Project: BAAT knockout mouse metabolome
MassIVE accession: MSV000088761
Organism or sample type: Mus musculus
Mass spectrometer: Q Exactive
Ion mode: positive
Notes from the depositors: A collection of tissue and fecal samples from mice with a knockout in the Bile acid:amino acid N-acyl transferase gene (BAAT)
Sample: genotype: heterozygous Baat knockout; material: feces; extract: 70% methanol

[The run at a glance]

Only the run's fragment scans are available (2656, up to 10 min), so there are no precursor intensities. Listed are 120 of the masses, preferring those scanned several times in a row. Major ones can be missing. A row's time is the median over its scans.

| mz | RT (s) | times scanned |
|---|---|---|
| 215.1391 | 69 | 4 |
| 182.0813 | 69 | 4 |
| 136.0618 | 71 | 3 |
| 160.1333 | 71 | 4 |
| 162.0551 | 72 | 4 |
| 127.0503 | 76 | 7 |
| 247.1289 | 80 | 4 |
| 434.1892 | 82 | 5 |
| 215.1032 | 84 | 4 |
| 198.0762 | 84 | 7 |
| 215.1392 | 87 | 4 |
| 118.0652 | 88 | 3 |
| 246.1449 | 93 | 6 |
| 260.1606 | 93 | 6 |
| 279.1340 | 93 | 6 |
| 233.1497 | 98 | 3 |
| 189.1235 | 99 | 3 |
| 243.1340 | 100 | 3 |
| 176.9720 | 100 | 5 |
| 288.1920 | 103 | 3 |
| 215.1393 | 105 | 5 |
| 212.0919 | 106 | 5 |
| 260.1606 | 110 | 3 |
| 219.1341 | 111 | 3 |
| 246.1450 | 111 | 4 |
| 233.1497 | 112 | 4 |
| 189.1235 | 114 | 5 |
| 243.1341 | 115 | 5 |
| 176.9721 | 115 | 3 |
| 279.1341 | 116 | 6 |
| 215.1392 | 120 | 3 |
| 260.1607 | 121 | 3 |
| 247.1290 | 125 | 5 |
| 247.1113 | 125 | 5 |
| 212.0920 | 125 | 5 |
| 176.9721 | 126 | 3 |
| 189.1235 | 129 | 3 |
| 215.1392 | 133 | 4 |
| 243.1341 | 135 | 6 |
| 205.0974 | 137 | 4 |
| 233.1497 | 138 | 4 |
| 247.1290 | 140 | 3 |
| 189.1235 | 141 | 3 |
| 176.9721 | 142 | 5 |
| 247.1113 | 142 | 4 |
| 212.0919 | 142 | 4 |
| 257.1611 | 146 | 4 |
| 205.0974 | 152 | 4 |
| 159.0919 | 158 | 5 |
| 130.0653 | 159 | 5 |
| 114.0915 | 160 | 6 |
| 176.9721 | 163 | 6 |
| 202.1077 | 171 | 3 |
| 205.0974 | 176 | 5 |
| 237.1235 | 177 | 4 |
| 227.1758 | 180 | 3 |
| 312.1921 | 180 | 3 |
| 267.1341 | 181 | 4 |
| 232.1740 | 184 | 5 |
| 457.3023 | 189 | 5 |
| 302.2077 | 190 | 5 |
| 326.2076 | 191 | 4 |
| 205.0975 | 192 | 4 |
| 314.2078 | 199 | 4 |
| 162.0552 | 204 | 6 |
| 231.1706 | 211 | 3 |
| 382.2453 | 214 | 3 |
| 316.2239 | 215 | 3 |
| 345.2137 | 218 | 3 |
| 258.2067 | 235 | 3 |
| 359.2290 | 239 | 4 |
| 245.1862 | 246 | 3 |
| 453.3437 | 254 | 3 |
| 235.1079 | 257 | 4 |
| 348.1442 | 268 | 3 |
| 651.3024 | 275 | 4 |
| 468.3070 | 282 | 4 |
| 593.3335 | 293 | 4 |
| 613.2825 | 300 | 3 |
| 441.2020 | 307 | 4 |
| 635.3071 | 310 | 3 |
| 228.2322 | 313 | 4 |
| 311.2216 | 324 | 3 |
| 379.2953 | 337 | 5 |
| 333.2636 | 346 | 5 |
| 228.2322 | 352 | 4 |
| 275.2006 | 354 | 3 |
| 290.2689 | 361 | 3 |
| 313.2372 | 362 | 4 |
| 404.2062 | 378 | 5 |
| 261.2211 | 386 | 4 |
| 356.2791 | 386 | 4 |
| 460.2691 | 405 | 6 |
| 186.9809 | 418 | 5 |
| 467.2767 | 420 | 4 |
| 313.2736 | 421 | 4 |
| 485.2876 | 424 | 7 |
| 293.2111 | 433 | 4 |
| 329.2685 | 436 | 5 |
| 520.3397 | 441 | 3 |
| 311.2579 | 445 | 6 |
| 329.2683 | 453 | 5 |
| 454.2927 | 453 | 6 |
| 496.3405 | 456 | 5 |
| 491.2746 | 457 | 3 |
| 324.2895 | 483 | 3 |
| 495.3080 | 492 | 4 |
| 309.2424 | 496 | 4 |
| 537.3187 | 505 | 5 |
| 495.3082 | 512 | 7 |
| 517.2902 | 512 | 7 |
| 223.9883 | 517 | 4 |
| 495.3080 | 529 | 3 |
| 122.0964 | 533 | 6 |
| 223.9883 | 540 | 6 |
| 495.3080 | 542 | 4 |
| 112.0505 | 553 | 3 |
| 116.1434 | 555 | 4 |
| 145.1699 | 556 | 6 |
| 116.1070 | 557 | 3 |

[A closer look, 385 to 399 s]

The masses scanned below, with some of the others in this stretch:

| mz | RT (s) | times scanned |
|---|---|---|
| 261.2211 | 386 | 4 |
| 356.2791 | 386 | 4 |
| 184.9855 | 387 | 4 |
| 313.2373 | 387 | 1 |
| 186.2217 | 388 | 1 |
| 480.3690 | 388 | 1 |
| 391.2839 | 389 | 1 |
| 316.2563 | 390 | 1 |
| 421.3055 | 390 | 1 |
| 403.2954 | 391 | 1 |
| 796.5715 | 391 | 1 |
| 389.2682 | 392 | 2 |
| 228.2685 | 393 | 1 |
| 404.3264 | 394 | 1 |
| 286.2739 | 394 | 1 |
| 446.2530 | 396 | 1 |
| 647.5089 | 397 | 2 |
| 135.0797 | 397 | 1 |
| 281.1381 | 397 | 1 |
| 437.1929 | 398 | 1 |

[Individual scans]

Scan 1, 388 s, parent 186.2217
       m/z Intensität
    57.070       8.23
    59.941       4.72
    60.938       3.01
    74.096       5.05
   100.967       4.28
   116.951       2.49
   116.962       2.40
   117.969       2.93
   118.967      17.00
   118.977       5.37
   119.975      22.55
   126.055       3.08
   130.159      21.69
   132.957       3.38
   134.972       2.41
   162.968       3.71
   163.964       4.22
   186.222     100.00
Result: Composition C12H28N+; not identified further.

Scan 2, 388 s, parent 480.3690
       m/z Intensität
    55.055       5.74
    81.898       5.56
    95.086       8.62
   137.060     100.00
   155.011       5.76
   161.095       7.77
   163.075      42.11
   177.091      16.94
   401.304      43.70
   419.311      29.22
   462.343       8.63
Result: Ion C28H50NO5+, likely [M+NH4]+ of C28H46O5; structure open. Class: Steroids and steroid derivatives. This scan alone may not settle the call.
Peaks:
- 55.055 C4H7+
- 95.086 C7H11+
- 137.060 C8H9O2+
- 161.095 C11H13O+
- 163.075 C10H11O2+
- 177.091 C11H13O2+
- 401.304 C26H41O3+

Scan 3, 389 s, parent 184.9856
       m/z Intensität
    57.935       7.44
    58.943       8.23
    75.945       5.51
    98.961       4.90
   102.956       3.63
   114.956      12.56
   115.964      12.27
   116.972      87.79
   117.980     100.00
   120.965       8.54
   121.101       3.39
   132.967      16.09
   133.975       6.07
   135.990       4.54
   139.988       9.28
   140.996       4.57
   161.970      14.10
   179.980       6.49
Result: Reads as inorganic or metal-containing ion.

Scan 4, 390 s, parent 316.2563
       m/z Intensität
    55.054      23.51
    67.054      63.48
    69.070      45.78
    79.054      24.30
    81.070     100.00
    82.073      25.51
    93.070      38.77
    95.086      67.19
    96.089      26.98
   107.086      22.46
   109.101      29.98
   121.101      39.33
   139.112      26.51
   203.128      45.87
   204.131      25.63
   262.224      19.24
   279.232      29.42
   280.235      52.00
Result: [M+H]+ of C18H34O4, probably Dibutyl sebacate, CCCCOC(=O)CCCCCCCCC(=O)OCCCC. Class: Fatty Acyls. The selected precursor is its M+1 isotope peak.

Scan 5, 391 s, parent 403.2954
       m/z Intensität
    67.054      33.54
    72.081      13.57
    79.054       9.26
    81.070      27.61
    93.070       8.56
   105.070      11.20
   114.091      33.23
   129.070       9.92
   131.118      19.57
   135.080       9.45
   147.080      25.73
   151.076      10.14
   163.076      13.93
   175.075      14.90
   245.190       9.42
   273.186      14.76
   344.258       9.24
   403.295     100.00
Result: Tentative composition C24H39N2O3+.
Peaks:
- 67.054 C5H7+
- 72.081 C4H10N+
- 79.054 C6H7+
- 81.070 C6H9+
- 93.070 C7H9+
- 105.070 C8H9+
- 114.091 C6H12NO+
- 129.070 C10H9+
- 131.118 C6H15N2O+
- 135.080 C9H11O+
- 147.080 C10H11O+
- 151.076 C9H11O2+
- 163.076 C10H11O2+
- 175.075 C11H11O2+
- 245.190 C17H25O+ (C7H14N2O2 lost)
- 273.186 C18H25O2+ (C6H14N2O lost)
- 344.258 C22H34NO2+ (C2H5NO lost)
- 403.295 precursor

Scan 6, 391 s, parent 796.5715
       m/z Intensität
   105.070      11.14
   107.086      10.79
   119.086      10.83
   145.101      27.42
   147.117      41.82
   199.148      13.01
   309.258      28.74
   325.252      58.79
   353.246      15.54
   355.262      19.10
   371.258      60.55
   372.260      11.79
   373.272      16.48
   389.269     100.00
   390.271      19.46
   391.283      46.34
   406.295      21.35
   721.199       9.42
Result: Tentative composition C48H78NO8+.
Peaks:
- 105.070 C8H9+
- 107.086 C8H11+
- 119.086 C9H11+
- 145.101 C11H13+
- 147.117 C11H15+
- 199.148 C15H19+
- 309.258 C23H33+
- 325.252 C23H33O+
- 355.262 C24H35O2+
- 371.258 C24H35O3+
- 373.272 C24H37O3+
- 389.269 C24H37O4+
- 406.295 C24H40NO4+

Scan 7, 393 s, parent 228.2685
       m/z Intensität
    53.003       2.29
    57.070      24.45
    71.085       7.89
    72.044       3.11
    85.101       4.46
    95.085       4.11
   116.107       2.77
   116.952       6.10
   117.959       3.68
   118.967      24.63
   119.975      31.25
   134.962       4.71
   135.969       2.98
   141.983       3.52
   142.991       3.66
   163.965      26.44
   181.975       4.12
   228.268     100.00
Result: Tentative composition C15H34N+.

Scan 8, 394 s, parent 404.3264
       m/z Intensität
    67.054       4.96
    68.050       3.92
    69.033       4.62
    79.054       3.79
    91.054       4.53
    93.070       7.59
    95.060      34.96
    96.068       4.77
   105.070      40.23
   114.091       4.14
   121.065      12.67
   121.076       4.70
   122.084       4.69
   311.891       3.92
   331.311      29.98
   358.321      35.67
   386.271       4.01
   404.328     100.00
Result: Tentative composition C24H42N3O2+.
Peaks:
- 67.054 C5H7+
- 68.050 C4H6N+
- 69.033 C4H5O+
- 79.054 C6H7+
- 91.054 C7H7+
- 93.070 C7H9+
- 95.060 C5H7N2+
- 105.070 C8H9+
- 114.091 C6H12NO+
- 121.065 C8H9O+
- 121.076 C7H9N2+
- 122.084 C7H10N2+•
- 331.311 C22H39N2+ (C2H3NO2 lost)
- 358.321 C23H40N3+ (CH2O2 lost)
- 404.328 precursor

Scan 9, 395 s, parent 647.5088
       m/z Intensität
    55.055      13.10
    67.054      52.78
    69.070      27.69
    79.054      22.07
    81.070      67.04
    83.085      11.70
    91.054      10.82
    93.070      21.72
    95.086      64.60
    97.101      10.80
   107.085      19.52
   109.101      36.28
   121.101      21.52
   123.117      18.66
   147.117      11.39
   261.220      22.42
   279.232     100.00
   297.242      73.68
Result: Tentative composition C36H71O9+. Another ion of the same compound would help confirm this.
Peaks:
- 55.055 C4H7+
- 67.054 C5H7+
- 69.070 C5H9+
- 79.054 C6H7+
- 81.070 C6H9+
- 83.085 C6H11+
- 91.054 C7H7+
- 93.070 C7H9+
- 95.086 C7H11+
- 97.101 C7H13+
- 107.085 C8H11+
- 109.101 C8H13+
- 121.101 C9H13+
- 123.117 C9H15+
- 147.117 C11H15+
- 279.232 C18H31O2+
- 297.242 C18H33O3+

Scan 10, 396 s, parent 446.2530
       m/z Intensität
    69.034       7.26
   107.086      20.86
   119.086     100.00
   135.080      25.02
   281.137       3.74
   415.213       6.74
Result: Ion C25H36NO6+, likely [M+NH4]+ of C25H32O6; structure open.
Peaks:
- 69.034 C4H5O+
- 107.086 C8H11+
- 119.086 C9H11+
- 135.080 C9H11O+
- 415.213 C24H31O6+ (CH5N lost)
Candidates for C25H32O6 [M+NH4]+, with the chance of each:
- Cc1ccc(C2OC(C(O)CO)C3OC(c4ccc(C)c(C)c4)OC(C)C3O2)cc1C 0.13
- Cc1ccc(C2OC3COC(c4ccc(C(C)C)cc4)OC3C(C(O)CO)O2)cc1C 0.09
- Cc1ccc(C2OCC3OC(c4ccc(C(C)C)cc4)OC(C(O)CO)C3O2)cc1C 0.05
- something else 0.73

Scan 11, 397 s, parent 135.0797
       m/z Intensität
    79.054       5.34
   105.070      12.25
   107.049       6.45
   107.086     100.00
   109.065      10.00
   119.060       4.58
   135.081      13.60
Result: Ion C9H11O+, likely [M+H]+ of C9H10O; structure open.
Peaks:
- 79.054 C6H7+ (C3H4O lost)
- 105.070 C8H9+ (CH2O lost)
- 107.049 C7H7O+ (C2H4 lost)
- 107.086 C8H11+ (CO lost)
- 109.065 C7H9O+ (C2H2 lost)
- 135.081 precursor
Candidates for C9H10O [M+H]+, with the chance of each:
- 3,4-Dimethylbenzaldehyde, Cc1ccc(C=O)cc1C 0.15
- 2,4-Dimethylbenzaldehyde, Cc1ccc(C=O)c(C)c1 0.07
- 3,5-Dimethylbenzaldehyde, Cc1cc(C)cc(C=O)c1 0.04
- something else 0.74

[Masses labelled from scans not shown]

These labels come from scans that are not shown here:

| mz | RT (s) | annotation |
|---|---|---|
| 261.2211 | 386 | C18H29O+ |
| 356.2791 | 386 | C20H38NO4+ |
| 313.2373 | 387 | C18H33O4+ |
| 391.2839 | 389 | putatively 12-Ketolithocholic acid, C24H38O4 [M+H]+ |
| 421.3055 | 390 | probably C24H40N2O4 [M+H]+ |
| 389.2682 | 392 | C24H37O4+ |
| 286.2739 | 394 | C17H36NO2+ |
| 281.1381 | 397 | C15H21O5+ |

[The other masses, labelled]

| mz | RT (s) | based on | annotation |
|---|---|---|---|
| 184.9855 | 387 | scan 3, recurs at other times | probably an inorganic or metal-containing ion (perhaps background, or a peak's tail) |
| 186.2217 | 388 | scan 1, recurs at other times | probably C12H28N+ (perhaps background, or a peak's tail) |
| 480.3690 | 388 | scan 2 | probably C28H46O5 [M+NH4]+ |
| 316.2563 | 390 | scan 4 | perhaps an isotope peak of C18H35O4+ |
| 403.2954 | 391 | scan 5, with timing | probably [M+H-H2O]+ of the molecule that gives 421.3055 (C24H40N2O4) |
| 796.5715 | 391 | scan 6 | tentatively C48H78NO8+ |
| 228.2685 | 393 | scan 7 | tentatively C15H34N+ |
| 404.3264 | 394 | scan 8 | tentatively C24H42N3O2+ |
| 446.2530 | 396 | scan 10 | probably C25H32O6 [M+NH4]+ |
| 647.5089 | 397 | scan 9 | tentatively C36H71O9+ |
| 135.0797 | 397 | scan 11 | probably C9H10O [M+H]+ |
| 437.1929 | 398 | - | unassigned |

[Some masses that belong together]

- At 390 s, 2 masses probably come from one molecule, C24H40N2O4: 421.3055 [M+H]+ and 403.2954 [M+H-H2O]+.